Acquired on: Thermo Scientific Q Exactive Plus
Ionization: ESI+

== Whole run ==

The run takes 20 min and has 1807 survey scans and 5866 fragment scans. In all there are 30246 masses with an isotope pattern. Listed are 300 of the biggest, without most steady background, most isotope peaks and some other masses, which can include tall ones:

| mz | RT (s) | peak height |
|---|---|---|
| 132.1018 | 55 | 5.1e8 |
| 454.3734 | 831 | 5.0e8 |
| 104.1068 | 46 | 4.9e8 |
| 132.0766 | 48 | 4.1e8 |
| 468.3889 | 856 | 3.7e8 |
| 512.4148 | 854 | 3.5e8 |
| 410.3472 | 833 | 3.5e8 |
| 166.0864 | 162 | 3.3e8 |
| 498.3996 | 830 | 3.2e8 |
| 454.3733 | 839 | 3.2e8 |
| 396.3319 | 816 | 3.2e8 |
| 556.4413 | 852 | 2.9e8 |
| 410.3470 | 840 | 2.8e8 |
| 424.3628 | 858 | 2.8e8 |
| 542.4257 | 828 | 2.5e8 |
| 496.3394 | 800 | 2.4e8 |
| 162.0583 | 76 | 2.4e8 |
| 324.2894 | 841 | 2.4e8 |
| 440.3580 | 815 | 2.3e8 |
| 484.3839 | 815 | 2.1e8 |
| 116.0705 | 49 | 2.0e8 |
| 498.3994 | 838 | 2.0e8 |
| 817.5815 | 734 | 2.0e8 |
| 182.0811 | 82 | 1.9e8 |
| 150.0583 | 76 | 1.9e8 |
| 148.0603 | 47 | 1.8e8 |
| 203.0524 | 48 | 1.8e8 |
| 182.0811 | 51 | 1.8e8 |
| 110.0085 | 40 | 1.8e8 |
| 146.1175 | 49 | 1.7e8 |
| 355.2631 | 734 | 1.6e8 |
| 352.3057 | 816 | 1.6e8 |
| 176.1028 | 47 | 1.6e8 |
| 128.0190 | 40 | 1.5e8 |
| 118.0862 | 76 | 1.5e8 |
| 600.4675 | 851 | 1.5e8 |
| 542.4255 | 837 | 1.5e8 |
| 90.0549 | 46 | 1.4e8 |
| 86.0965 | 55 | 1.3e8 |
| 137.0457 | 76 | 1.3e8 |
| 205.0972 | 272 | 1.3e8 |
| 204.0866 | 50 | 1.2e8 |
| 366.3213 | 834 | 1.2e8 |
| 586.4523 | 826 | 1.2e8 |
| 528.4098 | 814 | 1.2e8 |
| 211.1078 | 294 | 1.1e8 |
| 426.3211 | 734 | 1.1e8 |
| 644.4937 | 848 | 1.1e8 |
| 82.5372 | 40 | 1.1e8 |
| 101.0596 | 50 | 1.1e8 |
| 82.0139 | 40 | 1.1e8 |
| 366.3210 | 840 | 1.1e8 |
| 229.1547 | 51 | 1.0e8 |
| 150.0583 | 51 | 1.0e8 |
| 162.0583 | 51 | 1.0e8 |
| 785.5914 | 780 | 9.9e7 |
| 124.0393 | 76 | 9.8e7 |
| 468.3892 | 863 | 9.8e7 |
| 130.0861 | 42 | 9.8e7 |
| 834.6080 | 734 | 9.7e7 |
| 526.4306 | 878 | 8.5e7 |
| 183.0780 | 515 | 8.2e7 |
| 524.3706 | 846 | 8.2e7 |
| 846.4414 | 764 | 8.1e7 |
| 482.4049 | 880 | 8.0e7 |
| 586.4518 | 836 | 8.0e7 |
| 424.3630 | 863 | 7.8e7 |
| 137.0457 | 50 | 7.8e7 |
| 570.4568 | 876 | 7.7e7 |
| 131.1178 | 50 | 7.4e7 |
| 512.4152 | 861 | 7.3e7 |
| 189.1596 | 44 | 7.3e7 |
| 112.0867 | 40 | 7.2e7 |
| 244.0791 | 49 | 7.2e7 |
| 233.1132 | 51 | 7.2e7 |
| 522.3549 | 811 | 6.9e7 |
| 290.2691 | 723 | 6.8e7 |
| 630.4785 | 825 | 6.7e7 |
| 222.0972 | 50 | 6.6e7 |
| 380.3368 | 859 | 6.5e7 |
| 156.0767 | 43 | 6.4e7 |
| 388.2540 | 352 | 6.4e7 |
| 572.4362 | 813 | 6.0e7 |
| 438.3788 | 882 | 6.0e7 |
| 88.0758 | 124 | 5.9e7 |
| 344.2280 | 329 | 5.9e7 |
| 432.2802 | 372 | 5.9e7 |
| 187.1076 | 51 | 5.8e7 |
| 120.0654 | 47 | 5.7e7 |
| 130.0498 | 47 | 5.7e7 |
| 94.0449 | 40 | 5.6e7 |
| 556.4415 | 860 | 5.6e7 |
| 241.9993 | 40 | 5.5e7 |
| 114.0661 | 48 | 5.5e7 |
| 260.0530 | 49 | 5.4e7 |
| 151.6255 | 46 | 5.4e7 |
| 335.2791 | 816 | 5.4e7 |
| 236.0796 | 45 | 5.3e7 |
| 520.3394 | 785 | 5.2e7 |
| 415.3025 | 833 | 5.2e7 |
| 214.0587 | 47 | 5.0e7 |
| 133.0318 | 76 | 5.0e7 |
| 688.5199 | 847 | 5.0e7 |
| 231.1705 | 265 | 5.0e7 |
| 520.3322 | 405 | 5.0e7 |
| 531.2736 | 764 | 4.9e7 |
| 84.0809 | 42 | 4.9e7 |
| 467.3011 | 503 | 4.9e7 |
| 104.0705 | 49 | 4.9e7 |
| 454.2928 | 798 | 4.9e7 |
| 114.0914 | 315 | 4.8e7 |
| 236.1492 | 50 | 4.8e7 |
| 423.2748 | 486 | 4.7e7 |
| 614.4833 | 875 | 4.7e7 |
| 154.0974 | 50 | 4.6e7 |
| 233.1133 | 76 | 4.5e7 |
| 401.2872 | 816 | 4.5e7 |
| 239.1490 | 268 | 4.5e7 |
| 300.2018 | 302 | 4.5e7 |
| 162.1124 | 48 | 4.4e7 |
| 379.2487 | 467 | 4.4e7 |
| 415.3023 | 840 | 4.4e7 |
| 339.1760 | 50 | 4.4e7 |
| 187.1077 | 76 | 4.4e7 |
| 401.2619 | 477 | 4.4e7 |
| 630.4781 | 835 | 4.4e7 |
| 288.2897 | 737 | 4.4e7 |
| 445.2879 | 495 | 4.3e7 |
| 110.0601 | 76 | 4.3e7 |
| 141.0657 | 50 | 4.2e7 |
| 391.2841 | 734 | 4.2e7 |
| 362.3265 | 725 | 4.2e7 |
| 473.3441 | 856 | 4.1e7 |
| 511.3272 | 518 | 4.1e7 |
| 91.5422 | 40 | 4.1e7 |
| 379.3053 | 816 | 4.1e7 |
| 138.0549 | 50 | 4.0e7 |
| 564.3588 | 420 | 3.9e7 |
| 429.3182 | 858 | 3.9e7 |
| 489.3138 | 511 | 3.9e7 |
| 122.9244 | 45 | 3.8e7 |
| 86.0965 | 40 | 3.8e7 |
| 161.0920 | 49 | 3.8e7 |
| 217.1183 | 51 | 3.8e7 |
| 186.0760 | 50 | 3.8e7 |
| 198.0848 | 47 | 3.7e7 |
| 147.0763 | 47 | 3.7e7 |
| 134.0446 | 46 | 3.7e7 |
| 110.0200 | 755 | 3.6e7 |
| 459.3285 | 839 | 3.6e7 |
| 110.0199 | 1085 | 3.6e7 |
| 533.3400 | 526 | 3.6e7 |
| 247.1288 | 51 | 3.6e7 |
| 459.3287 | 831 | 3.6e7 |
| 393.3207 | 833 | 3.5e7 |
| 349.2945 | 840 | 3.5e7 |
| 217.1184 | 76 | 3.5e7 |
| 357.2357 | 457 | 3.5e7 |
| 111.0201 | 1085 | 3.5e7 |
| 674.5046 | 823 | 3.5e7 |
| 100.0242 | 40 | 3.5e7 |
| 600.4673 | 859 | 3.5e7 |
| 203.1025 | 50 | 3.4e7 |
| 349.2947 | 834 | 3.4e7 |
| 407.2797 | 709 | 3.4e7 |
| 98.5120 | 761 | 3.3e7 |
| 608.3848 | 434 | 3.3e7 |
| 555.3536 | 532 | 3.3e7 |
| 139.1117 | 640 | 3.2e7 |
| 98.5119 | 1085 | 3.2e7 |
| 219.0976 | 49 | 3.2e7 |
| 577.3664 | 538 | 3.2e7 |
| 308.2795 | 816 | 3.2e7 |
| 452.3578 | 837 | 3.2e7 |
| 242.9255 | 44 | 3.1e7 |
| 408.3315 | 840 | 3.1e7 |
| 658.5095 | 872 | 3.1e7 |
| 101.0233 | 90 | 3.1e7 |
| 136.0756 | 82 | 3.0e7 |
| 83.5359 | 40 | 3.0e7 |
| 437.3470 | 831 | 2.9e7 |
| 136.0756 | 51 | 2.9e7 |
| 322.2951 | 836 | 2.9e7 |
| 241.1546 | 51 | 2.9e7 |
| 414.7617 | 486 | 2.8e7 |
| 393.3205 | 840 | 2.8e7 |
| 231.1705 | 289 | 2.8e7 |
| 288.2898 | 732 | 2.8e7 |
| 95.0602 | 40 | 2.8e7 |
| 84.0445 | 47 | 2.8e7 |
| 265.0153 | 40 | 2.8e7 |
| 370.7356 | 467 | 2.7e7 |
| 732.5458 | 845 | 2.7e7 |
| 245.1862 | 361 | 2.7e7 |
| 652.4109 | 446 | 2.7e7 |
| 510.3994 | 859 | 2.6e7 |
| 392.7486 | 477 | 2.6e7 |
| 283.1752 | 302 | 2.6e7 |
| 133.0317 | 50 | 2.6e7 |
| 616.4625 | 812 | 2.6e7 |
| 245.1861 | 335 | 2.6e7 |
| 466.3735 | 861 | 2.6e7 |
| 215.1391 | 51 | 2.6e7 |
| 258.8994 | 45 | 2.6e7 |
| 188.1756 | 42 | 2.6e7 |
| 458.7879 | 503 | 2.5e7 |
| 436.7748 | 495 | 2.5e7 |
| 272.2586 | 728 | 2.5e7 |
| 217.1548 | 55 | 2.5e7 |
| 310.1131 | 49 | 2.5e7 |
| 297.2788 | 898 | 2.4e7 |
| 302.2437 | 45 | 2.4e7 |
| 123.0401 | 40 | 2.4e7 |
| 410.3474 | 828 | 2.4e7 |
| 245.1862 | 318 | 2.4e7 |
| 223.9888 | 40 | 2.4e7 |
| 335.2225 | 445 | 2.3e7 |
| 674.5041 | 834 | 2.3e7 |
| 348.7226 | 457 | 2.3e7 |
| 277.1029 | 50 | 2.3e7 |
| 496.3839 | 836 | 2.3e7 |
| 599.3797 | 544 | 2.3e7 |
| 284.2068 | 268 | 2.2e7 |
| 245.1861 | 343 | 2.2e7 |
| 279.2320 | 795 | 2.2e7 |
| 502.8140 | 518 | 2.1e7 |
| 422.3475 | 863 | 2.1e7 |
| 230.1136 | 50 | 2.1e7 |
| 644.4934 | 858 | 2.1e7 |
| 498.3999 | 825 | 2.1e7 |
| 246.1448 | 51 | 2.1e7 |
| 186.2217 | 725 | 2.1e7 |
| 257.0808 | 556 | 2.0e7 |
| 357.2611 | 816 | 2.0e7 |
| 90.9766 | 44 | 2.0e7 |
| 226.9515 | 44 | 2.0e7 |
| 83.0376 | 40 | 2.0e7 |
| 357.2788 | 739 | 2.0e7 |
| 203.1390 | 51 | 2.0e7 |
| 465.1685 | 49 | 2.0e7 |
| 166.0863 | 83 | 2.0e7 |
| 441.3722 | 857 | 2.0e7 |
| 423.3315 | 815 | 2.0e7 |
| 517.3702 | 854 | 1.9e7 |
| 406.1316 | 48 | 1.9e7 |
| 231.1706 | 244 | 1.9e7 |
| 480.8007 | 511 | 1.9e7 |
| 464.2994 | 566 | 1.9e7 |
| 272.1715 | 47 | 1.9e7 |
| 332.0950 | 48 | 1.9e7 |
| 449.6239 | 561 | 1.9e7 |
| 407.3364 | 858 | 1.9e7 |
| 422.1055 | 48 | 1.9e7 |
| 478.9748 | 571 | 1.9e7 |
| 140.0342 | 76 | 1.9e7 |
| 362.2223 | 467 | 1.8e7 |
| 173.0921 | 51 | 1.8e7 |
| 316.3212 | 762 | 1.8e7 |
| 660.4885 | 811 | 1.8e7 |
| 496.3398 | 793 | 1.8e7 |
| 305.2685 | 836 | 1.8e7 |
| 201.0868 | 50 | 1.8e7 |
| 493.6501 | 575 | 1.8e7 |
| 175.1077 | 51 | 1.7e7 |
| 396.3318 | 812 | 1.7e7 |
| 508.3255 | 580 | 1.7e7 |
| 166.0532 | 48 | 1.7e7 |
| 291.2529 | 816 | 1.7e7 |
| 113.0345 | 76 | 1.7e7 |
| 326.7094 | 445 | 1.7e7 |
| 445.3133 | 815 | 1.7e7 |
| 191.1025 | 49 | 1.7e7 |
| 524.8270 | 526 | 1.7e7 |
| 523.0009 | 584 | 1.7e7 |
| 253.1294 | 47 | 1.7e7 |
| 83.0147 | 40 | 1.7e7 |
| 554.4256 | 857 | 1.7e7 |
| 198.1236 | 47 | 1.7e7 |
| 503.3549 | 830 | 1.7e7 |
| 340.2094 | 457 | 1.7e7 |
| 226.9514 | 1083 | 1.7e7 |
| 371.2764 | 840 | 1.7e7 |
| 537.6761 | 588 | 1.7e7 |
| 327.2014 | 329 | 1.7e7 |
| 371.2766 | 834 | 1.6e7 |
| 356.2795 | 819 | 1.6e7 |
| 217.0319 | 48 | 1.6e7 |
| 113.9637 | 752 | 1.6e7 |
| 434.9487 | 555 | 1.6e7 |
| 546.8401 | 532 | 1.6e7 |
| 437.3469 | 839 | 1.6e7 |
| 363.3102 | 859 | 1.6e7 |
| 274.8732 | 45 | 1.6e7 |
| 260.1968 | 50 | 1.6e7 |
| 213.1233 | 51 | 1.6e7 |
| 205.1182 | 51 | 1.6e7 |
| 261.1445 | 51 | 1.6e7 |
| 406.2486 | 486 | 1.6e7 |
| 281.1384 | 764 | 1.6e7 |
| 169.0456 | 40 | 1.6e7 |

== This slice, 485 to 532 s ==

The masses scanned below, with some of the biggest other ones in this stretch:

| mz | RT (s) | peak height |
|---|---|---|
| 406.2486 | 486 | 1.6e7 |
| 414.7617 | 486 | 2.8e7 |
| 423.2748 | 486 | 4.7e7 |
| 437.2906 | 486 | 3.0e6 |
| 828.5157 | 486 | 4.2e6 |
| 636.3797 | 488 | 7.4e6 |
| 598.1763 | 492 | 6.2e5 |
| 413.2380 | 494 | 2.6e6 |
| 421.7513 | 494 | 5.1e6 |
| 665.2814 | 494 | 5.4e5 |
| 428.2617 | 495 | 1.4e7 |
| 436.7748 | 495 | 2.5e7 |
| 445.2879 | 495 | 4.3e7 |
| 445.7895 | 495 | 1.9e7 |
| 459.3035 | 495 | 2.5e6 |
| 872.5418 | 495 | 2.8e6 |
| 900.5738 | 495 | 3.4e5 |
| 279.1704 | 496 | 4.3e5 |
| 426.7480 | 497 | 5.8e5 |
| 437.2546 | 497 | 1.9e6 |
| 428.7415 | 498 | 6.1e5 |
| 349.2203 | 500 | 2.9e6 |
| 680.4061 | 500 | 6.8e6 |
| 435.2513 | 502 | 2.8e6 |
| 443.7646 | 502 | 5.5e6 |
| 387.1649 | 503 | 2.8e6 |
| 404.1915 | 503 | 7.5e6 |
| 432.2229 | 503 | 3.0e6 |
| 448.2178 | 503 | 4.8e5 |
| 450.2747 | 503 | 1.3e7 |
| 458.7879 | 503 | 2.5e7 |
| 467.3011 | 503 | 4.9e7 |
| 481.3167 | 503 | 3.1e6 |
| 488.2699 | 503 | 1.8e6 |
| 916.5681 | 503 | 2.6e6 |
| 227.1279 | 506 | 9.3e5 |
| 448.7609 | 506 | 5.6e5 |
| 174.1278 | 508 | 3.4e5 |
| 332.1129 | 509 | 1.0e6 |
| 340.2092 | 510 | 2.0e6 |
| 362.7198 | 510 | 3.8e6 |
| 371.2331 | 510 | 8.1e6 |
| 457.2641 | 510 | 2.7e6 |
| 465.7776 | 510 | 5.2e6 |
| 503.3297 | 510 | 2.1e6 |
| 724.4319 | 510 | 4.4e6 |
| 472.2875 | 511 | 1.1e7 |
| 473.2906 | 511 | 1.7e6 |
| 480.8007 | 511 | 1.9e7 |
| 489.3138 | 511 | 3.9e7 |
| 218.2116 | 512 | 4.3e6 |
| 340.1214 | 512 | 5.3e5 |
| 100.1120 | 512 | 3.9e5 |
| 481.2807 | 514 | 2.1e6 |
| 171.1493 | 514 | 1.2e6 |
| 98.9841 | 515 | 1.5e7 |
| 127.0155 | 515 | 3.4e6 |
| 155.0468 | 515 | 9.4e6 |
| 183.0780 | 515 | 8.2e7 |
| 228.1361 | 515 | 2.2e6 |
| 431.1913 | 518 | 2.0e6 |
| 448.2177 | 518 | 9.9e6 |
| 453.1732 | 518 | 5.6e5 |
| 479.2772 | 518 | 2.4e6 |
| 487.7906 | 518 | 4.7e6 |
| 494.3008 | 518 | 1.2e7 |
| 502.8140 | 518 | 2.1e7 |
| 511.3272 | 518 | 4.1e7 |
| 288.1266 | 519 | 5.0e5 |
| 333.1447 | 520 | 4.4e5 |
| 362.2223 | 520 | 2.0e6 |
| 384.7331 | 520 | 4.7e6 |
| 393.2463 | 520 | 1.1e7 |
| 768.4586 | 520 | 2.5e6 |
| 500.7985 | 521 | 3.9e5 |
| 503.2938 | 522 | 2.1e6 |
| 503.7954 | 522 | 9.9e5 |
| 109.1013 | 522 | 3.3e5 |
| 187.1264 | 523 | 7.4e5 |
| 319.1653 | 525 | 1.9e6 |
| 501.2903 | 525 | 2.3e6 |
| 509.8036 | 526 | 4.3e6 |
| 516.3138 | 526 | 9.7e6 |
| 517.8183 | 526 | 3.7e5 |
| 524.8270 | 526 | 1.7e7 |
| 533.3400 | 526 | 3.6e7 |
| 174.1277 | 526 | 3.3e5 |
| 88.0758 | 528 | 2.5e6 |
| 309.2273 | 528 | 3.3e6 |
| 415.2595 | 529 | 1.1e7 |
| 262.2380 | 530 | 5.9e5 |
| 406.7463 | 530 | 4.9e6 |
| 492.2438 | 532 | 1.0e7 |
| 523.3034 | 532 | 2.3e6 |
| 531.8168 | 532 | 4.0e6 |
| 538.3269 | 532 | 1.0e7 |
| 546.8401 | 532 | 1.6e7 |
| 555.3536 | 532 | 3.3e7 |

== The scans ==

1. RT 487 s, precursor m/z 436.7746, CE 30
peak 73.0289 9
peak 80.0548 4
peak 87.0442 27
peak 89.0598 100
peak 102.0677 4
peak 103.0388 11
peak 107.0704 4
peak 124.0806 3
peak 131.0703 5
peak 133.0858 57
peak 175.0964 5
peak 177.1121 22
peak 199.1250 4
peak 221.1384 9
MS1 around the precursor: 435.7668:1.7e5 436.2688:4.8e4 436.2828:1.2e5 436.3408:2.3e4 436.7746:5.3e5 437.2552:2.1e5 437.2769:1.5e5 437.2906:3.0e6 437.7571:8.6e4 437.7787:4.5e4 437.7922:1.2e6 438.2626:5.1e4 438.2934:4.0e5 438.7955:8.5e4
Fragments with one fitting formula: 131.0703 C6H11O3+, 103.0388 C4H7O3+, 89.0598 C4H9O2+, 87.0442 C4H7O2+, 73.0289 C3H5O2+. Formula: undetermined. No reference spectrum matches. The spectrum may be mixed.

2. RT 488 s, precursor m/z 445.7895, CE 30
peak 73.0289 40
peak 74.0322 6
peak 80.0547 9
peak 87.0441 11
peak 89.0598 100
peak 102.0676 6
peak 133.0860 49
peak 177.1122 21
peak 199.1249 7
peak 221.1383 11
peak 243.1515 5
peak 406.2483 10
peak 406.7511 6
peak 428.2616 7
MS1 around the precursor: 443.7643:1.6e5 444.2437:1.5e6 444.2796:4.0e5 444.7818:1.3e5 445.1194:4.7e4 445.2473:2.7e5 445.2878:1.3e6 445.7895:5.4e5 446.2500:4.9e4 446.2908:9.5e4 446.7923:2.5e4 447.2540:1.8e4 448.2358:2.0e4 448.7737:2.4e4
Fragments with one fitting formula: 89.0598 C4H9O2+, 87.0441 C4H7O2+, 73.0289 C3H5O2+. Formula: undetermined. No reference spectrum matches. The spectrum may be mixed.

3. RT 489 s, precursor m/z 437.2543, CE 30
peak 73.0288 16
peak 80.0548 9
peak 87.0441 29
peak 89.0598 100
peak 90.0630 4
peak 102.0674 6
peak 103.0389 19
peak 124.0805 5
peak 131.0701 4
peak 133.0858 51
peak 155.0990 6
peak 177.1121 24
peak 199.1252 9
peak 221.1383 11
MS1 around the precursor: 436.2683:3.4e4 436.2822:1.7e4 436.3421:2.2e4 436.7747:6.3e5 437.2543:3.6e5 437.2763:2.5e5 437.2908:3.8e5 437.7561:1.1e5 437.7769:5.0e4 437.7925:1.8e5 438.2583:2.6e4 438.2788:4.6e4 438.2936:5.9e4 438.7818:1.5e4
Candidate ion formulas, none certain: C24H37O7+, score 0.59. If C24H37O7+: peaks explained: 131.0701 C6H11O3+, 103.0389 C4H7O3+, 87.0441 C4H7O2+, 73.0288 C3H5O2+. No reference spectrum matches. The spectrum may be mixed.

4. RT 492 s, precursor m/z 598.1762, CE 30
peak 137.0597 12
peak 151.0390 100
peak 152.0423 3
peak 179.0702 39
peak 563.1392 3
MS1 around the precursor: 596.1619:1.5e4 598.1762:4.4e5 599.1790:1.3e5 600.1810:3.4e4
Tentative composition C26H32NO15+.
Assigned peaks:
  m/z 179.0702 C10H11O3+
  m/z 151.0390 C8H7O3+
  m/z 137.0597 C8H9O2+

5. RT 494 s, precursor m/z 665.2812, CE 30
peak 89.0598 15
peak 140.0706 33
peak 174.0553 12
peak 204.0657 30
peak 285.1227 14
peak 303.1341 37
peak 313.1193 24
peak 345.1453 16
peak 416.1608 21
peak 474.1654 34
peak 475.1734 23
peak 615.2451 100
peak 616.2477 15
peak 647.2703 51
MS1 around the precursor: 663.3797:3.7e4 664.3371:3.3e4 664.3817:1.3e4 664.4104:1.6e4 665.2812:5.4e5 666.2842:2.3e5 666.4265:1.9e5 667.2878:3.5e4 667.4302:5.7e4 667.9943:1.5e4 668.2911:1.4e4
Tentative composition C34H41N4O10+.
Assigned peaks:
  m/z 647.2703 C34H39N4O9+
  m/z 615.2451 C33H35N4O8+
  m/z 475.1734 C26H25N3O6+•
  m/z 474.1654 C26H24N3O6+
  m/z 416.1608 C24H22N3O4+
  m/z 345.1453 C18H21N2O5+
  m/z 313.1193 C17H17N2O4+
  m/z 303.1341 C16H19N2O4+
  m/z 285.1227 C16H17N2O3+
  m/z 204.0657 C11H10NO3+
  m/z 174.0553 C10H8NO2+
  m/z 140.0706 C7H10NO2+

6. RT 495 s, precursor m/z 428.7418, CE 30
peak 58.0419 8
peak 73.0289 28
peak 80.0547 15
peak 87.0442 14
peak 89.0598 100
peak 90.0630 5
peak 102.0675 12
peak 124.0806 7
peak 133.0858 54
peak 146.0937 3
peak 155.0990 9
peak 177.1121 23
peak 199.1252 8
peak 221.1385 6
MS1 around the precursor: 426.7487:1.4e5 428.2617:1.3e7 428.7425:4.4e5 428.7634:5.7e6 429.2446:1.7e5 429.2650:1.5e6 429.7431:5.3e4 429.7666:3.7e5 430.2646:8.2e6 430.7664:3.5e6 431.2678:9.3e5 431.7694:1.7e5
Fragments with one fitting formula: 89.0598 C4H9O2+, 87.0442 C4H7O2+, 73.0289 C3H5O2+. Formula: undetermined. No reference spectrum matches. The spectrum may be mixed.

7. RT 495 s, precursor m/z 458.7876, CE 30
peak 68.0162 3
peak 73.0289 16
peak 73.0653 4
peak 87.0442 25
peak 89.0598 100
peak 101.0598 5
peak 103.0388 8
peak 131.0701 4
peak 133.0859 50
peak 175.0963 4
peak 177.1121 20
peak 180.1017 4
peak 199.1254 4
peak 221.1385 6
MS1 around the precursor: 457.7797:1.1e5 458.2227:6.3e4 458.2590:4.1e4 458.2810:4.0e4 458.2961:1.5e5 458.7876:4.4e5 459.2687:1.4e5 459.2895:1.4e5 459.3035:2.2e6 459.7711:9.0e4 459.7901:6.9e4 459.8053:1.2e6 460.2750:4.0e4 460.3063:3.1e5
Fragments with one fitting formula: 103.0388 C4H7O3+, 101.0598 C5H9O2+, 89.0598 C4H9O2+, 87.0442 C4H7O2+, 73.0289 C3H5O2+. Formula: undetermined. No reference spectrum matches. The spectrum may be mixed.

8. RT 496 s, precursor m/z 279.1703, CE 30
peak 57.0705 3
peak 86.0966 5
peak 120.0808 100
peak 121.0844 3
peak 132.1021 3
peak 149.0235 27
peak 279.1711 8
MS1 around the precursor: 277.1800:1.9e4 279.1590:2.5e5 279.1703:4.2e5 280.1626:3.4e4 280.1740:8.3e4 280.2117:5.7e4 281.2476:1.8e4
C15H23N2O3+; most likely C15H22N2O3 as [M+H]+. No structure assigned. Class: Carboxylic acids and derivatives.
Structure candidates for C15H22N2O3 [M+H]+, most likely first:
  H-Leu-Phe-OH, CC(C)CC(N)C(=O)NC(Cc1ccccc1)C(=O)O 0.12
  H-Phe-Leu-OH, CC(C)CC(NC(=O)C(N)Cc1ccccc1)C(=O)O 0.06
  H-Ile-Phe, CCC(C)C(N)C(=O)NC(Cc1ccccc1)C(=O)O 0.05
  Phenylalanylisoleucine, CCC(C)C(NC(=O)C(N)Cc1ccccc1)C(=O)O 0.03
  not listed 0.74
Assigned peaks:
  m/z 279.1711 precursor
  m/z 149.0235 C8H5O3+
  m/z 120.0808 C8H10N+
  m/z 86.0966 C5H12N+

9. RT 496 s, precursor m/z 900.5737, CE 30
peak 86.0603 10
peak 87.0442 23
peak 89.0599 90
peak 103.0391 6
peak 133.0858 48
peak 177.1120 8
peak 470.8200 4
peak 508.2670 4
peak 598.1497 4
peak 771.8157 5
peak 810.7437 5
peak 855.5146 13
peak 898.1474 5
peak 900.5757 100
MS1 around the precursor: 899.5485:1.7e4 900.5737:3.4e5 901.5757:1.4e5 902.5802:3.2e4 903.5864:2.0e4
Neutral losses: C2H7N to 855.5146. Fragments with one fitting formula: 103.0391 C4H7O3+, 89.0599 C4H9O2+, 87.0442 C4H7O2+, 86.0603 C4H8NO+. Formula: undetermined. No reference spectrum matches.

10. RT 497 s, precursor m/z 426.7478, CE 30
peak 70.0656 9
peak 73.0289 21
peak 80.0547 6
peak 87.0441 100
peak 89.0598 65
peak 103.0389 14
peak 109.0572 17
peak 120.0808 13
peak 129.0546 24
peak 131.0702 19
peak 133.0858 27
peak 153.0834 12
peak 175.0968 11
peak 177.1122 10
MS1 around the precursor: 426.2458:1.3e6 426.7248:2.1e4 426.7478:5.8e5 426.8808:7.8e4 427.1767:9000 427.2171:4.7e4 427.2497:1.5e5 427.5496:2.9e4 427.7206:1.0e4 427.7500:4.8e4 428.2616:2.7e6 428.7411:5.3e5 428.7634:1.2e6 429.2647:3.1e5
Fragments with one fitting formula: 131.0702 C6H11O3+, 129.0546 C6H9O3+, 120.0808 C8H10N+, 103.0389 C4H7O3+, 89.0598 C4H9O2+, 87.0441 C4H7O2+, 73.0289 C3H5O2+, 70.0656 C4H8N+. Formula: undetermined. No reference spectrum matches. The spectrum may be mixed.

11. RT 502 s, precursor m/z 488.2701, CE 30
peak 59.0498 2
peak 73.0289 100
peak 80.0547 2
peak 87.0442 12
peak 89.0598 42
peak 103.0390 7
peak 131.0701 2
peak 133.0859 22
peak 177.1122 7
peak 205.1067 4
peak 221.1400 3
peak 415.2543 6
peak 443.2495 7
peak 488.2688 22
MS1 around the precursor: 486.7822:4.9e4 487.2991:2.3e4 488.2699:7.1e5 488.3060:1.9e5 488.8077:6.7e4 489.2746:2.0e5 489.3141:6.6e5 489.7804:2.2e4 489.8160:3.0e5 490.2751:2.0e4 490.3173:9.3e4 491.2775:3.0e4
Tentative composition C20H42NO12+.
Structure candidates for C20H38O12 [M+NH4]+, most likely first:
  O=COCCOCCOCCOCCOCCOCCOCCOCCOCCOC=O (in silico) 0.12
  O=C(O)CCOCCOCCOCCOCCOCCOCCOCCOCCC(=O)O 0.07
  not listed 0.81
Assigned peaks:
  m/z 488.2688 precursor
  m/z 443.2495 C19H39O11+
  m/z 415.2543 C18H39O10+
  m/z 205.1067 C9H17O5+
  m/z 177.1122 C8H17O4+
  m/z 103.0390 C4H7O3+
  m/z 89.0598 C4H9O2+
  m/z 87.0442 C4H7O2+
  m/z 73.0289 C3H5O2+

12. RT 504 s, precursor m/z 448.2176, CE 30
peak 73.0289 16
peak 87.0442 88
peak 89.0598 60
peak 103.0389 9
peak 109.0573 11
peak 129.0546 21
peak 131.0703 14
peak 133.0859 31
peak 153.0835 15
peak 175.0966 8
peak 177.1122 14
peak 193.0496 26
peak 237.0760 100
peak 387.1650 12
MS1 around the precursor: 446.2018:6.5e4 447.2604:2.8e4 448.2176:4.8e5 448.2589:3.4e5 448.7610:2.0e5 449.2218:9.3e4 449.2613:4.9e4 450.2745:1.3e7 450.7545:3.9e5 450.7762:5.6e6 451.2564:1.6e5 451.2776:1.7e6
C20H34NO10+; most likely C20H30O10 as [M+NH4]+. No structure assigned. The spectrum may be mixed.
Assigned peaks:
  m/z 387.1650 C18H27O9+
  m/z 237.0760 C12H13O5+
  m/z 193.0496 C10H9O4+
  m/z 177.1122 C8H17O4+
  m/z 175.0966 C8H15O4+
  m/z 131.0703 C6H11O3+
  m/z 129.0546 C6H9O3+
  m/z 103.0389 C4H7O3+
  m/z 89.0598 C4H9O2+
  m/z 87.0442 C4H7O2+
  m/z 73.0289 C3H5O2+

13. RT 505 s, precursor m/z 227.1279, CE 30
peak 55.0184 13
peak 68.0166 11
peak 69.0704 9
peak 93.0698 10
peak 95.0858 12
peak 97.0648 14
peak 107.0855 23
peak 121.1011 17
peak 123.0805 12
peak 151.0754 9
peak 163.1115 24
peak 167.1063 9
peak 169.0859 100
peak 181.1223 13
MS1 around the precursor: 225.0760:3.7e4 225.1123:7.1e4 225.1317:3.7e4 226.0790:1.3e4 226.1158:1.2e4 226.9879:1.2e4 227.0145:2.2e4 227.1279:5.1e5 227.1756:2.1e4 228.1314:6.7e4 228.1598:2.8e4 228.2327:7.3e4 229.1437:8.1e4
The ion is C12H19O4+.
Assigned peaks:
  m/z 181.1223 C11H17O2+
  m/z 169.0859 C9H13O3+
  m/z 167.1063 C10H15O2+
  m/z 163.1115 C11H15O+
  m/z 151.0754 C9H11O2+
  m/z 123.0805 C8H11O+
  m/z 121.1011 C9H13+
  m/z 107.0855 C8H11+
  m/z 97.0648 C6H9O+
  m/z 95.0858 C7H11+
  m/z 93.0698 C7H9+
  m/z 69.0704 C5H9+
  m/z 55.0184 C3H3O+

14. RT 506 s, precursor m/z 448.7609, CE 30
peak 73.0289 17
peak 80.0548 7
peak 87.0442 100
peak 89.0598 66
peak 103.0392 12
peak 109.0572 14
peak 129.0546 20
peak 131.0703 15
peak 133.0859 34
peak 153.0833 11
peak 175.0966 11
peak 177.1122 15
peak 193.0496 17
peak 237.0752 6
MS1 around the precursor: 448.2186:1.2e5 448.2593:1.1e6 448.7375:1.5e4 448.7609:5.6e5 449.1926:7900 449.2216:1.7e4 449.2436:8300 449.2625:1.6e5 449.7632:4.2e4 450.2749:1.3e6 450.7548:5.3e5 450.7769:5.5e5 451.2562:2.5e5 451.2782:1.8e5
Fragments with one fitting formula: 131.0703 C6H11O3+, 129.0546 C6H9O3+, 103.0392 C4H7O3+, 89.0598 C4H9O2+, 87.0442 C4H7O2+, 73.0289 C3H5O2+. Formula: undetermined. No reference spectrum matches. The spectrum may be mixed.

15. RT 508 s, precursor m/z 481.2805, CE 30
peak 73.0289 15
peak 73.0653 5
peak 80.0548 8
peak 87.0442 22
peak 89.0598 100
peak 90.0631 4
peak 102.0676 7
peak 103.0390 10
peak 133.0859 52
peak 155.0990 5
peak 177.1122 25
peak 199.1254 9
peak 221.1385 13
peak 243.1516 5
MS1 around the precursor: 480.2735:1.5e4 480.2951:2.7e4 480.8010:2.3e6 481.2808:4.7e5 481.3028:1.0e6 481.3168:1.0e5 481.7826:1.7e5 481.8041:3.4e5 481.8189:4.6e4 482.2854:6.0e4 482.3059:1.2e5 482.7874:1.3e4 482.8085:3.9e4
Candidate ion formulas, none certain: C26H41O8+, score 0.64. Top candidate: [M+H]+ of C26H40O8. If C26H41O8+: assigned ions: 221.1385 C10H21O5+, 177.1122 C8H17O4+, 103.0390 C4H7O3+, 89.0598 C4H9O2+, 87.0442 C4H7O2+, 73.0653 C4H9O+, 73.0289 C3H5O2+. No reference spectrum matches. The spectrum may be mixed.

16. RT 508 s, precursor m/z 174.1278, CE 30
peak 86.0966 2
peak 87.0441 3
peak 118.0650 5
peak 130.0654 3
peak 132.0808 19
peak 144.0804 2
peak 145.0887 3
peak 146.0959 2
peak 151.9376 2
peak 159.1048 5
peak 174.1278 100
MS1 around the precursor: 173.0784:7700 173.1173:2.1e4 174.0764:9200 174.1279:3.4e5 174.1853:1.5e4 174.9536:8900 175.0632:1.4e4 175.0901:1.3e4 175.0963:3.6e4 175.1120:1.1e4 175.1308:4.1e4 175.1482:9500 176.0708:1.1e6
[M+H]+ of C12H15N; probably 2,2,4-Trimethyl-1,2-dihydroquinoline, CC1=CC(C)(C)Nc2ccccc21 or a near isomer.
Structure candidates for C12H15N [M+H]+, most likely first:
  2,2,4-Trimethyl-1,2-dihydroquinoline, CC1=CC(C)(C)Nc2ccccc21 0.40
  not listed 0.60
Assigned peaks:
  m/z 174.1278 precursor
  m/z 159.1048 C11H13N+•
  m/z 146.0959 C10H12N+
  m/z 145.0887 C10H11N+•
  m/z 144.0804 C10H10N+
  m/z 132.0808 C9H10N+
  m/z 130.0654 C9H8N+
  m/z 118.0650 C8H8N+
  m/z 86.0966 C5H12N+

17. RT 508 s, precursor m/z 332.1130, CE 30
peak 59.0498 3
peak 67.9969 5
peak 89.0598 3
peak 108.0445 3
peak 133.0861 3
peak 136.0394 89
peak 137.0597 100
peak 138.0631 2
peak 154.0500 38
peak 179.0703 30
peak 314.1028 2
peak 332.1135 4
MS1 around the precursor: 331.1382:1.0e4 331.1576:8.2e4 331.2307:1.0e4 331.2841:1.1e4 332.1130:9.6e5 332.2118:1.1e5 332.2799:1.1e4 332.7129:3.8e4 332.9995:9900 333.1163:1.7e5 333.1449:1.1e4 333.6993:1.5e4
[M+H]+ of C17H17NO6; a weak lead is COc1ccc(CCC(=O)Nc2cc(O)ccc2C(=O)O)cc1O or something close to it. Class: Benzene and substituted derivatives.
Assigned peaks:
  m/z 332.1135 precursor
  m/z 179.0703 C10H11O3+
  m/z 154.0500 C7H8NO3+
  m/z 137.0597 C8H9O2+
  m/z 136.0394 C7H6NO2+

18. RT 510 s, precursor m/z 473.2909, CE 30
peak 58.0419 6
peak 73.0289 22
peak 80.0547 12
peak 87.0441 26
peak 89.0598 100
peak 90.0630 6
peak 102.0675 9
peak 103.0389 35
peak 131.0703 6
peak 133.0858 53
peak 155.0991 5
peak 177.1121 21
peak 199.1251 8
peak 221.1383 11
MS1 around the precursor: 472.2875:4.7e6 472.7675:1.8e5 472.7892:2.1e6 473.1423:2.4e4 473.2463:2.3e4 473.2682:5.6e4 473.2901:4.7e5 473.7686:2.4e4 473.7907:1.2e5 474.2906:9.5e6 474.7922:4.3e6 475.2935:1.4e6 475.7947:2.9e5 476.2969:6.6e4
Fragments with one fitting formula: 131.0703 C6H11O3+, 103.0389 C4H7O3+, 89.0598 C4H9O2+, 87.0441 C4H7O2+, 73.0289 C3H5O2+. Formula: undetermined. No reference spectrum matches. The spectrum may be mixed.

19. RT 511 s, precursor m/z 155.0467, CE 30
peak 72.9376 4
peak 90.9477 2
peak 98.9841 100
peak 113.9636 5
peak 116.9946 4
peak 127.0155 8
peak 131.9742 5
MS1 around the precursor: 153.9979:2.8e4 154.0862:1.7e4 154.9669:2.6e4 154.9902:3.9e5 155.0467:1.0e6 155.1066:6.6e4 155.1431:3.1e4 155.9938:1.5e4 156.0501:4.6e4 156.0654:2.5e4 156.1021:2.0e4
The ion is C4H12O4P+. May be an in-source fragment.
Assigned peaks:
  m/z 127.0155 C2H8O4P+
  m/z 98.9841 H4O4P+

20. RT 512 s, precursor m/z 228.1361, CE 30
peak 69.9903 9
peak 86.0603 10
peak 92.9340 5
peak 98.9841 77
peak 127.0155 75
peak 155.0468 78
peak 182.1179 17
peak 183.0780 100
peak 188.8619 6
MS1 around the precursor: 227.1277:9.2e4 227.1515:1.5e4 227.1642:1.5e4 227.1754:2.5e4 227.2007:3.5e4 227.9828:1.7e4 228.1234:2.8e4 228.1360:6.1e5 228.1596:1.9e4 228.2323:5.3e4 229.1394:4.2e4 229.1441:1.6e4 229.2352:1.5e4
C8H23NO4P+; most likely C8H19O4P as [M+NH4]+. No structure assigned. Class: Organic phosphoric acids and derivatives.
Structure candidates for C8H19O4P [M+NH4]+, most likely first:
  butyl diethyl phosphate, CCCCOP(=O)(OCC)OCC 0.40
  diethyl 2-methylpropyl phosphate, CCOP(=O)(OCC)OCC(C)C 0.03
  not listed 0.57
Assigned peaks:
  m/z 183.0780 C6H16O4P+
  m/z 155.0468 C4H12O4P+
  m/z 127.0155 C2H8O4P+
  m/z 98.9841 H4O4P+

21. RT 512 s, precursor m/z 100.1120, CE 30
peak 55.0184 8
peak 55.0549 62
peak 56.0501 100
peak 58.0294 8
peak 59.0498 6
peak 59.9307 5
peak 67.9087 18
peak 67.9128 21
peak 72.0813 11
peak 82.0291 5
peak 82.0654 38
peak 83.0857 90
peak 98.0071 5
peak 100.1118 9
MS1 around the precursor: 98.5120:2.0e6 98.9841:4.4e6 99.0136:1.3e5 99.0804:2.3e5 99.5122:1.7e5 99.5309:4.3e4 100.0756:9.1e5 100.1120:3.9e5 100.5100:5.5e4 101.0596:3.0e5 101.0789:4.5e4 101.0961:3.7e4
Tentative composition C6H14N+. The call may need more than this one scan. The spectrum may be mixed.
Structure candidates for C6H13N [M+H]+, most likely first:
  Cyclohexylamine, NC1CCCCC1 0.42
  not listed 0.58
Assigned peaks:
  m/z 100.1118 precursor
  m/z 83.0857 C6H11+
  m/z 72.0813 C4H10N+
  m/z 56.0501 C3H6N+
  m/z 55.0549 C4H7+

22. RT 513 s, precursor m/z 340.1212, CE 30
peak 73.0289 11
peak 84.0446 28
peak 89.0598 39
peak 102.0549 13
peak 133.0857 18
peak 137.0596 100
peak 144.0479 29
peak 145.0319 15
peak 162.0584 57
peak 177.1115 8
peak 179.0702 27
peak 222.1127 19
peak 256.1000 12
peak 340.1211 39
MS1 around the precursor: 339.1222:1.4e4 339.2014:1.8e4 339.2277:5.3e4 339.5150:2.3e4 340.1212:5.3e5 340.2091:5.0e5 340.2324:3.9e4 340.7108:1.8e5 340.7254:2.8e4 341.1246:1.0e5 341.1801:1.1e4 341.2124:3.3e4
Tentative composition C16H22NO5S+. The spectrum may be mixed.
Assigned peaks:
  m/z 340.1211 precursor
  m/z 256.1000 C12H18NO3S+
  m/z 222.1127 C12H16NO3+
  m/z 179.0702 C10H11O3+
  m/z 177.1115 C8H17O4+
  m/z 162.0584 C6H12NO2S+
  m/z 145.0319 C6H9O2S+
  m/z 144.0479 C6H10NOS+
  m/z 137.0596 C8H9O2+
  m/z 102.0549 C4H8NO2+
  m/z 89.0598 C4H9O2+
  m/z 84.0446 C4H6NO+
  m/z 73.0289 C3H5O2+

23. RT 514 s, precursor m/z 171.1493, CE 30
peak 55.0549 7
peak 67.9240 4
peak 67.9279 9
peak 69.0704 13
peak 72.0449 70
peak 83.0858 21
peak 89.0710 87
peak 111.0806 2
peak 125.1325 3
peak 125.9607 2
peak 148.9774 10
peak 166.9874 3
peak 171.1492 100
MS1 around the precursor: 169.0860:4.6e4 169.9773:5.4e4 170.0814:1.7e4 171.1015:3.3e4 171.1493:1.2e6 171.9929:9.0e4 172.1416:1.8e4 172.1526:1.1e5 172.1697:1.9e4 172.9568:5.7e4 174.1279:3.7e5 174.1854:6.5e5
C9H19N2O+; most likely C9H18N2O as [M+H]+. No structure assigned.
Structure candidates for C9H18N2O [M+H]+, most likely first:
  3-Cyclohexyl-1,1-dimethylurea, CN(C)C(=O)NC1CCCCC1 0.27
  not listed 0.73
Assigned peaks:
  m/z 171.1492 precursor
  m/z 89.0710 C3H9N2O+
  m/z 83.0858 C6H11+
  m/z 72.0449 C3H6NO+
  m/z 69.0704 C5H9+
  m/z 55.0549 C4H7+

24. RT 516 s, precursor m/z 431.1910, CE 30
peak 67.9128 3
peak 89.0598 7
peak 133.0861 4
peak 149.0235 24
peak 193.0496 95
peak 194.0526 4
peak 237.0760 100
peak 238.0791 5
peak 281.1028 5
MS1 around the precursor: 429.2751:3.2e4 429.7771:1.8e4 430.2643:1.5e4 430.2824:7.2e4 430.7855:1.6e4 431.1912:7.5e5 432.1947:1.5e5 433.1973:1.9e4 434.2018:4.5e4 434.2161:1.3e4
The ion is C20H31O10+.
Assigned peaks:
  m/z 281.1028 C14H17O6+
  m/z 237.0760 C12H13O5+
  m/z 193.0496 C10H9O4+
  m/z 149.0235 C8H5O3+
  m/z 89.0598 C4H9O2+

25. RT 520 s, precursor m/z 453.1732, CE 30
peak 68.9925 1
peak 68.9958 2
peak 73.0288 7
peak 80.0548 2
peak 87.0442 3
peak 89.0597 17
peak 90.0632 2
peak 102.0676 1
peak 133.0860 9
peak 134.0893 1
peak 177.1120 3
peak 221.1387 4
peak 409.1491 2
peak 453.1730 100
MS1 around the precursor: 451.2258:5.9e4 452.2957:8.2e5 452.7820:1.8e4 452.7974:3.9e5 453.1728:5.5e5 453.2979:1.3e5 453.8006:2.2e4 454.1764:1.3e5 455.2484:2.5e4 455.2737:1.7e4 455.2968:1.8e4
Comes out with scan 24, and the two masses fit one molecule, C20H30O10, as [M+H]+ there and [M+Na]+ here. [M+Na]+ of C20H30O10; a weak lead is O=C(OCCOCCOCCO)c1ccc(C(=O)OCCOCCOCCO)cc1 or something close to it. Class: Benzene and substituted derivatives. Another ion of the same compound would help confirm this. The spectrum may be mixed.
Assigned peaks:
  m/z 453.1730 precursor
  m/z 221.1387 C10H21O5+
  m/z 177.1120 C8H17O4+
  m/z 89.0597 C4H9O2+
  m/z 87.0442 C4H7O2+
  m/z 73.0288 C3H5O2+

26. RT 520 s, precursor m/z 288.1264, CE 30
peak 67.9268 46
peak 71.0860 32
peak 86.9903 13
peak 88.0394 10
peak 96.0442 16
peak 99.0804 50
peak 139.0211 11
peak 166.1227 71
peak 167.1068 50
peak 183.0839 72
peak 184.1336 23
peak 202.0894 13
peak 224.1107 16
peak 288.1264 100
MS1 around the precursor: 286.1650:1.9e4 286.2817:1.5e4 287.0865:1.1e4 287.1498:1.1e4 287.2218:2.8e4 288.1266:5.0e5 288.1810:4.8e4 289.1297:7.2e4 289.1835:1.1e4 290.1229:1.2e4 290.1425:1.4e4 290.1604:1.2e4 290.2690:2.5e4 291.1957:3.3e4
The ion is C13H22NO4S+. Class: Carboxylic acids and derivatives.
Assigned peaks:
  m/z 288.1264 precursor
  m/z 224.1107 C12H18NOS+
  m/z 202.0894 C9H16NO2S+
  m/z 184.1336 C10H18NO2+
  m/z 183.0839 C10H15OS+
  m/z 167.1068 C10H15O2+
  m/z 166.1227 C10H16NO+
  m/z 139.0211 C7H7OS+
  m/z 99.0804 C6H11O+
  m/z 96.0442 C5H6NO+
  m/z 88.0394 C3H6NO2+
  m/z 86.9903 C3H3OS+
  m/z 71.0860 C5H11+

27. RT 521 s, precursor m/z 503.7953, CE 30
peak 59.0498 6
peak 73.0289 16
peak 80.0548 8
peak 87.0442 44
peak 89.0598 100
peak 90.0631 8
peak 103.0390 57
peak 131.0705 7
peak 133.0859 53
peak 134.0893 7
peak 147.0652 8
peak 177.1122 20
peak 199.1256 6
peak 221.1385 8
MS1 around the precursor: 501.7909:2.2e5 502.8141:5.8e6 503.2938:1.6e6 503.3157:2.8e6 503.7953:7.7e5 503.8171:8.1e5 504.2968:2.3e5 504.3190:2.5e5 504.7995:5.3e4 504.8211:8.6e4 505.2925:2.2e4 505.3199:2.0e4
Fragments with one fitting formula: 147.0652 C6H11O4+, 131.0705 C6H11O3+, 103.0390 C4H7O3+, 89.0598 C4H9O2+, 87.0442 C4H7O2+, 73.0289 C3H5O2+, 59.0498 C3H7O+. Formula: undetermined. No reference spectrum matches. The spectrum may be mixed.

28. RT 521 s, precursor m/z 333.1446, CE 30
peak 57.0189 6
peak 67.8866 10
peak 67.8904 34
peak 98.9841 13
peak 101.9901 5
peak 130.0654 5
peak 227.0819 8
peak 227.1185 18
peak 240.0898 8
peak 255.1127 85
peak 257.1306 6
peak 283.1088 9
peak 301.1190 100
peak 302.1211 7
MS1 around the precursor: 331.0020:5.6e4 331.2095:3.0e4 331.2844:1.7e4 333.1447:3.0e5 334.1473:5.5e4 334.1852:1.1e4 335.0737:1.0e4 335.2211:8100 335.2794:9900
C17H21N2O5+; most likely C17H20N2O5 as [M+H]+. No structure assigned.
Assigned peaks:
  m/z 301.1190 C16H17N2O4+
  m/z 283.1088 C16H15N2O3+
  m/z 255.1127 C15H15N2O2+
  m/z 227.1185 C14H15N2O+
  m/z 227.0819 C13H11N2O2+
  m/z 130.0654 C9H8N+

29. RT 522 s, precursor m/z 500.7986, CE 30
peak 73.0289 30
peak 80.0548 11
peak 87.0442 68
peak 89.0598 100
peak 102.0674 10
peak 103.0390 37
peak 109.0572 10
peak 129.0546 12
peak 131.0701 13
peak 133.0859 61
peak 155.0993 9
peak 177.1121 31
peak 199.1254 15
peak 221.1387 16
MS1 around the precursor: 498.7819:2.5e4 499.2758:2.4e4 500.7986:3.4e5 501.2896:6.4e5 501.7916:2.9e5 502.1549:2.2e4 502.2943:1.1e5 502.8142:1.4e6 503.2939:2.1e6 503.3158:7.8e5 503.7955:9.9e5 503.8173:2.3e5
Fragments with one fitting formula: 131.0701 C6H11O3+, 129.0546 C6H9O3+, 103.0390 C4H7O3+, 89.0598 C4H9O2+, 87.0442 C4H7O2+, 73.0289 C3H5O2+. Formula: undetermined. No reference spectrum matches. The spectrum may be mixed.

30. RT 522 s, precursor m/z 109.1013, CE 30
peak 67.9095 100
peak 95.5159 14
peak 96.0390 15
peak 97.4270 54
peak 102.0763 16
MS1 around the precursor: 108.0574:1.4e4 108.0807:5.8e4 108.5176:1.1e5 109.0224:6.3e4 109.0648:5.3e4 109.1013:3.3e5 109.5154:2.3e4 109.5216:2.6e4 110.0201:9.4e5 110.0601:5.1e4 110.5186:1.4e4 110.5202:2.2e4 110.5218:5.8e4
Tentative composition C8H13+. May be an in-source fragment. Much of the strong signal is not assigned to this ion.

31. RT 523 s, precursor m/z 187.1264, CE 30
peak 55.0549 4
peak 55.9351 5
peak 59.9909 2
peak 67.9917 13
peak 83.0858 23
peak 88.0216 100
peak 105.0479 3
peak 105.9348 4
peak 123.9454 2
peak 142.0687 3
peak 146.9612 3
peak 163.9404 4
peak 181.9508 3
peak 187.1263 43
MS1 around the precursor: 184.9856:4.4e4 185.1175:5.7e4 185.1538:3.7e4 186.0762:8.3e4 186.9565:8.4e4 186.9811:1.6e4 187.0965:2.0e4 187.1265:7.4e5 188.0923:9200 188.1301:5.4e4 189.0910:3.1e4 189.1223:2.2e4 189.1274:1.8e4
[M+H]+ of C9H18N2S; a weak lead is 3-cyclohexyl-1,1-dimethylthiourea, CN(C)C(=S)NC1CCCCC1 or something close to it.
Structure candidates for C9H18N2S [M+H]+, most likely first:
  3-cyclohexyl-1,1-dimethylthiourea, CN(C)C(=S)NC1CCCCC1 0.46
  not listed 0.54
Assigned peaks:
  m/z 187.1263 precursor
  m/z 88.0216 C3H6NS+
  m/z 83.0858 C6H11+
  m/z 55.0549 C4H7+

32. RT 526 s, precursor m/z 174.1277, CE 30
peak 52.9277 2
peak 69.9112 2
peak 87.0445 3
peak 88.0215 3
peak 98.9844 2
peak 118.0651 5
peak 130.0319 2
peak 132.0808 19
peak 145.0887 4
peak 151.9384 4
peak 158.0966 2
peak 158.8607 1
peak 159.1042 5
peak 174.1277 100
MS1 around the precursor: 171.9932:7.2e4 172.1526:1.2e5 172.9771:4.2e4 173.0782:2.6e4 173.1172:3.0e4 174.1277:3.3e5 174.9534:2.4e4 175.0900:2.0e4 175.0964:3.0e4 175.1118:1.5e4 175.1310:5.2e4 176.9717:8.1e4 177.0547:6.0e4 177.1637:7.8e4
Tentatively 2,2,4-Trimethyl-1,2-dihydroquinoline, CC1=CC(C)(C)Nc2ccccc21 (C12H15N, [M+H]+). Class: Quinolines and derivatives.
Structure candidates for C12H15N [M+H]+, most likely first:
  2,2,4-Trimethyl-1,2-dihydroquinoline, CC1=CC(C)(C)Nc2ccccc21 0.64
  not listed 0.36
Assigned peaks:
  m/z 174.1277 precursor
  m/z 159.1042 C11H13N+•
  m/z 158.0966 C11H12N+
  m/z 145.0887 C10H11N+•
  m/z 132.0808 C9H10N+
  m/z 118.0651 C8H8N+

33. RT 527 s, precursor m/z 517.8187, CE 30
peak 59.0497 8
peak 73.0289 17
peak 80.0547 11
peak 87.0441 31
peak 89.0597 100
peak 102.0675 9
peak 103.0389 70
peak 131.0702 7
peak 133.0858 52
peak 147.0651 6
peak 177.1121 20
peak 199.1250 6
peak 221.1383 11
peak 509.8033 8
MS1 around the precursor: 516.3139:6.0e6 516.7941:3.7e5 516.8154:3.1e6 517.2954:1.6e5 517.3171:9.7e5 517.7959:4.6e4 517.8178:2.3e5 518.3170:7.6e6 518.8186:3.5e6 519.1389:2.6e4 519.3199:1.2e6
Fragments with one fitting formula: 131.0702 C6H11O3+, 103.0389 C4H7O3+, 89.0597 C4H9O2+, 87.0441 C4H7O2+, 73.0289 C3H5O2+, 59.0497 C3H7O+. Formula: undetermined. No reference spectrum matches. The spectrum may be mixed.

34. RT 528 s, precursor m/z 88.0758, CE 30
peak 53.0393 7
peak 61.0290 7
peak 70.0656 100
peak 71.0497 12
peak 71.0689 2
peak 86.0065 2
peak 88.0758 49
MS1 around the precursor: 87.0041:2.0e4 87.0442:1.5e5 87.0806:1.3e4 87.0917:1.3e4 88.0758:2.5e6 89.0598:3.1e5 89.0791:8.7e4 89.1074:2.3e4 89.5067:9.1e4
C4H10NO+; most likely C4H9NO as [M+H]+. No structure assigned.
Structure candidates for C4H9NO [M+H]+, most likely first:
  3-aminobut-3-en-2-ol, C=C(N)C(C)O 0.06
  1-aminobut-3-en-1-ol, C=CCC(N)O 0.04
  2-methylazetidin-2-ol, CC1(O)CCN1 0.04
  not listed 0.86
Assigned peaks:
  m/z 88.0758 precursor
  m/z 71.0497 C4H7O+
  m/z 70.0656 C4H8N+
  m/z 53.0393 C4H5+

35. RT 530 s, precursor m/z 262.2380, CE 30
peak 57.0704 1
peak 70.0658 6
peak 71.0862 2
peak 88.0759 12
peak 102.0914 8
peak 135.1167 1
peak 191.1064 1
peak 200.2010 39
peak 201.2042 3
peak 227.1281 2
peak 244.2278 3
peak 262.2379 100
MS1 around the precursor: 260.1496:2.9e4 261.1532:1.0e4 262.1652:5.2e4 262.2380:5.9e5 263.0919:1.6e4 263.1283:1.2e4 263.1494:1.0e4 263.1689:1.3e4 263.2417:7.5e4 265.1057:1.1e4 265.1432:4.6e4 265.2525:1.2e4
[M+H]+ of C14H31NO3, probably 2-[2-(2-hydroxyethoxy)ethyl-octylamino]ethanol, CCCCCCCCN(CCO)CCOCCO. Class: Organonitrogen compounds.
Structure candidates for C14H31NO3 [M+H]+, most likely first:
  2-[2-(2-hydroxyethoxy)ethyl-octylamino]ethanol, CCCCCCCCN(CCO)CCOCCO 0.70
  not listed 0.30
Assigned peaks:
  m/z 262.2379 precursor
  m/z 244.2278 C14H30NO2+
  m/z 200.2010 C12H26NO+ (*CCN(CCO)CCCCCCCC)
  m/z 102.0914 C5H12NO+
  m/z 88.0759 C4H10NO+
  m/z 71.0862 C5H11+ (*CCCCC)
  m/z 70.0658 C4H8N+

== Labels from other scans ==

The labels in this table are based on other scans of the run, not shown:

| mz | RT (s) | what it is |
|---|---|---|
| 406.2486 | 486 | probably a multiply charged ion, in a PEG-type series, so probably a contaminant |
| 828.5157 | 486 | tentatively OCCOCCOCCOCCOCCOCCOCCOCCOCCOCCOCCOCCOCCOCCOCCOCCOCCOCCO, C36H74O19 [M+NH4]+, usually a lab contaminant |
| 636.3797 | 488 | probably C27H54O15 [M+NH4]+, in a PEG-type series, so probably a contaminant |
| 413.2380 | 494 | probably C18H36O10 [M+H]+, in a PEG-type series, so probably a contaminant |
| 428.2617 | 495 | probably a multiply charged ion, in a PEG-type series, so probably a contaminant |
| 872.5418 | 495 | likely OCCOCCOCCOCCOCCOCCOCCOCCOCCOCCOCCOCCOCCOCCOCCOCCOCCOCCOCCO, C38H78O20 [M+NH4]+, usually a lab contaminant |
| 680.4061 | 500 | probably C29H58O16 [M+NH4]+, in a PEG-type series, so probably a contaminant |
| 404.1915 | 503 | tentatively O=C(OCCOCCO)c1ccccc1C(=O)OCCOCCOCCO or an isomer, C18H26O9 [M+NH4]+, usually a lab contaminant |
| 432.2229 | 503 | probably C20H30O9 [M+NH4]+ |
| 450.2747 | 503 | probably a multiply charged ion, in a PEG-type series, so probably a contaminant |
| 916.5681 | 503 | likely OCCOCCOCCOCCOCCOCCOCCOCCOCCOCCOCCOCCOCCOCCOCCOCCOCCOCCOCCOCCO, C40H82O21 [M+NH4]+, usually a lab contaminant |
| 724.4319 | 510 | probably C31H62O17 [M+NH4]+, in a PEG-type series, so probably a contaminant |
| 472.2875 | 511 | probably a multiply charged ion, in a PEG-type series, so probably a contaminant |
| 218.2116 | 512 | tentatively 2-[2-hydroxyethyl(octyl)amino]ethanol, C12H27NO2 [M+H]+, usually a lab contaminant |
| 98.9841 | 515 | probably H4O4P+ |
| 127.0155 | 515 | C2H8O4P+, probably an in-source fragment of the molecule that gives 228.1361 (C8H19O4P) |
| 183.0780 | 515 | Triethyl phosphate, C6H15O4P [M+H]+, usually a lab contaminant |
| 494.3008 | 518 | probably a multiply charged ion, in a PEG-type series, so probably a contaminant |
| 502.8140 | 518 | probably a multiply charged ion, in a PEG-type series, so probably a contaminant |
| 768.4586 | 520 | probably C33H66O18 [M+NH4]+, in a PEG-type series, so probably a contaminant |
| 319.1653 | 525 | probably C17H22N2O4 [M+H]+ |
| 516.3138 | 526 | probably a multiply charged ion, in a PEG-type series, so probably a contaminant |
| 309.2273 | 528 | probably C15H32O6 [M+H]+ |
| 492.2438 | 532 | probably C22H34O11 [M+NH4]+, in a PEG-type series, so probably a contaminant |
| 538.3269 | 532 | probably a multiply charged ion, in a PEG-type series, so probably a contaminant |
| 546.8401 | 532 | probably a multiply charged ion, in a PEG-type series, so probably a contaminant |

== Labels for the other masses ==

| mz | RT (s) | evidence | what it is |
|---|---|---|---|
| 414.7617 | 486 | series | likely an ethoxylated polymer, one of a series with steps of C2H4O |
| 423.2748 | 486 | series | likely an ethoxylated polymer, one of a series with steps of C2H4O |
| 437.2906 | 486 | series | likely an ethoxylated polymer, one of a series with steps of C2H4O |
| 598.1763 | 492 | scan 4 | tentatively C26H32NO15+ |
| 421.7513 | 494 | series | likely an ethoxylated polymer, one of a series with steps of C2H4O |
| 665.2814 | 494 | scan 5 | tentatively C34H41N4O10+ |
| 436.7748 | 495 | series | likely an ethoxylated polymer, one of a series with steps of C2H4O |
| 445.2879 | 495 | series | likely an ethoxylated polymer, one of a series with steps of C2H4O |
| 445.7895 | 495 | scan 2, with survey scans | probably an isotope peak of 445.2879 |
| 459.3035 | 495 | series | likely an ethoxylated polymer, one of a series with steps of C2H4O |
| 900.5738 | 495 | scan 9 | not assigned |
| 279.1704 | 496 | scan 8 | probably C15H22N2O3 [M+H]+ |
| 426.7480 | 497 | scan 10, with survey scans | probably an isotope peak of 426.2460 |
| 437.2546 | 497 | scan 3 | not assigned |
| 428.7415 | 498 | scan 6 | not assigned |
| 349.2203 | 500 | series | likely an ethoxylated polymer, one of a series with steps of C2H4O |
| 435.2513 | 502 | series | likely an ethoxylated polymer, one of a series with steps of C2H4O |
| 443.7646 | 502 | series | likely an ethoxylated polymer, one of a series with steps of C2H4O |
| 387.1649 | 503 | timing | probably [M+H]+ of the molecule that gives 404.1915 (tentatively O=C(OCCOCCO)c1ccccc1C(=O)OCCOCCOCCO or an isomer), usually a lab contaminant |
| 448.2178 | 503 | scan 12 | probably C20H30O10 [M+NH4]+ (the spectrum may be mixed) |
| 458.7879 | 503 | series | likely an ethoxylated polymer, one of a series with steps of C2H4O |
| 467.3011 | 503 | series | likely an ethoxylated polymer, one of a series with steps of C2H4O |
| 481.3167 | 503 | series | likely an ethoxylated polymer, one of a series with steps of C2H4O |
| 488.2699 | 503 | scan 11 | tentatively C20H42NO12+ |
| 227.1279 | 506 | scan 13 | C12H19O4+ |
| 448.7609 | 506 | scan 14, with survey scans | probably an isotope peak of 448.2592 |
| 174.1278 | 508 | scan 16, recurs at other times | likely 2,2,4-Trimethyl-1,2-dihydroquinoline or an isomer, C12H15N [M+H]+, usually a lab contaminant (perhaps background, or a peak's tail) |
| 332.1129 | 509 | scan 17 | tentatively COc1ccc(CCC(=O)Nc2cc(O)ccc2C(=O)O)cc1O or an isomer, C17H17NO6 [M+H]+ |
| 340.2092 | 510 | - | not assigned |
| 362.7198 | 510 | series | likely an ethoxylated polymer, one of a series with steps of C2H4O |
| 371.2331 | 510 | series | likely an ethoxylated polymer, one of a series with steps of C2H4O |
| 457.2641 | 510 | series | likely an ethoxylated polymer, one of a series with steps of C2H4O |
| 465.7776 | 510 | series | likely an ethoxylated polymer, one of a series with steps of C2H4O |
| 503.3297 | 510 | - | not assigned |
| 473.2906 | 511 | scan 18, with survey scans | probably an isotope peak of 472.2875 |
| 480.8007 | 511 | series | likely an ethoxylated polymer, one of a series with steps of C2H4O |
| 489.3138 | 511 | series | likely an ethoxylated polymer, one of a series with steps of C2H4O |
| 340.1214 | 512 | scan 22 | tentatively C16H22NO5S+ (the spectrum may be mixed) |
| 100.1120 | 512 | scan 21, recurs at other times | tentatively C6H14N+ (the spectrum may be mixed) (perhaps background, or a peak's tail) |
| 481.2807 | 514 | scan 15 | not assigned |
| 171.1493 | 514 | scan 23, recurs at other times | probably C9H18N2O [M+H]+ (perhaps background, or a peak's tail) |
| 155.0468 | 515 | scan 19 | probably C4H12O4P+ |
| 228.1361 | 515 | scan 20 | probably C8H19O4P [M+NH4]+ |
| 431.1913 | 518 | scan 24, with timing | probably [M+H]+ of the molecule that gives 453.1732 (tentatively O=C(OCCOCCOCCO)c1ccc(C(=O)OCCOCCOCCO)cc1 or an isomer), usually a lab contaminant |
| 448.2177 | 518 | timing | probably [M+NH4]+ of the molecule that gives 453.1732 (tentatively O=C(OCCOCCOCCO)c1ccc(C(=O)OCCOCCOCCO)cc1 or an isomer), usually a lab contaminant |
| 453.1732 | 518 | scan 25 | tentatively O=C(OCCOCCOCCO)c1ccc(C(=O)OCCOCCOCCO)cc1 or an isomer, C20H30O10 [M+Na]+ (the spectrum may be mixed), usually a lab contaminant |
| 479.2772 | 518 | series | likely an ethoxylated polymer, one of a series with steps of C2H4O |
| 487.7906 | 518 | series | likely an ethoxylated polymer, one of a series with steps of C2H4O |
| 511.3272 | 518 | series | likely an ethoxylated polymer, one of a series with steps of C2H4O |
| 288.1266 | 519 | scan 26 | C13H22NO4S+ |
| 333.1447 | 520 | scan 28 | probably C17H20N2O5 [M+H]+ |
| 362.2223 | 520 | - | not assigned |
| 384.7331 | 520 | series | likely an ethoxylated polymer, one of a series with steps of C2H4O |
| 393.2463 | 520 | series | likely an ethoxylated polymer, one of a series with steps of C2H4O |
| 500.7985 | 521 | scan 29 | not assigned |
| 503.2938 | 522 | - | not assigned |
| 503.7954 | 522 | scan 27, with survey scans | probably an isotope peak of 503.2938 |
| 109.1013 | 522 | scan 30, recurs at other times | tentatively C8H13+ (the spectrum may be mixed) (perhaps background, or a peak's tail) |
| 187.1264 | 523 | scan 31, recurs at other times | tentatively 3-cyclohexyl-1,1-dimethylthiourea or an isomer, C9H18N2S [M+H]+ (perhaps background, or a peak's tail) |
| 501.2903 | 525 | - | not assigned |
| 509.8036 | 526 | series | likely an ethoxylated polymer, one of a series with steps of C2H4O |
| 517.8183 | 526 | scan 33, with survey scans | probably an isotope peak of 516.3138 |
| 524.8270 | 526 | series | likely an ethoxylated polymer, one of a series with steps of C2H4O |
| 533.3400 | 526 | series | likely an ethoxylated polymer, one of a series with steps of C2H4O |
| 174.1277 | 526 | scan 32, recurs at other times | tentatively 2,2,4-Trimethyl-1,2-dihydroquinoline, C12H15N [M+H]+, usually a lab contaminant (perhaps background, or a peak's tail) |
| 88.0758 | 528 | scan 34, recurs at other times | probably C4H9NO [M+H]+ (perhaps background, or a peak's tail) |
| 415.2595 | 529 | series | likely an ethoxylated polymer, one of a series with steps of C2H4O |
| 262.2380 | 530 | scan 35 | likely 2-[2-(2-hydroxyethoxy)ethyl-octylamino]ethanol, C14H31NO3 [M+H]+, usually a lab contaminant |
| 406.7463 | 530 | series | likely an ethoxylated polymer, one of a series with steps of C2H4O |
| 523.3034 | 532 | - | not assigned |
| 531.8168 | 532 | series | likely an ethoxylated polymer, one of a series with steps of C2H4O |
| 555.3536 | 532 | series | likely an ethoxylated polymer, one of a series with steps of C2H4O |

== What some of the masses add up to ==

- At 503 s, 2 masses probably come from one molecule, tentatively O=C(OCCOCCO)c1ccccc1C(=O)OCCOCCOCCO or an isomer (C18H26O9), usually a lab contaminant: 404.1915 [M+NH4]+ and 387.1649 [M+H]+.
- At 515 s, 2 masses probably come from one molecule, C8H19O4P: 228.1361 [M+NH4]+ and 127.0155 fragment.
- At 518 s, 3 masses probably come from one molecule, tentatively O=C(OCCOCCOCCO)c1ccc(C(=O)OCCOCCOCCO)cc1 or an isomer (C20H30O10), usually a lab contaminant: 453.1732 [M+Na]+, 431.1913 [M+H]+ and 448.2177 [M+NH4]+.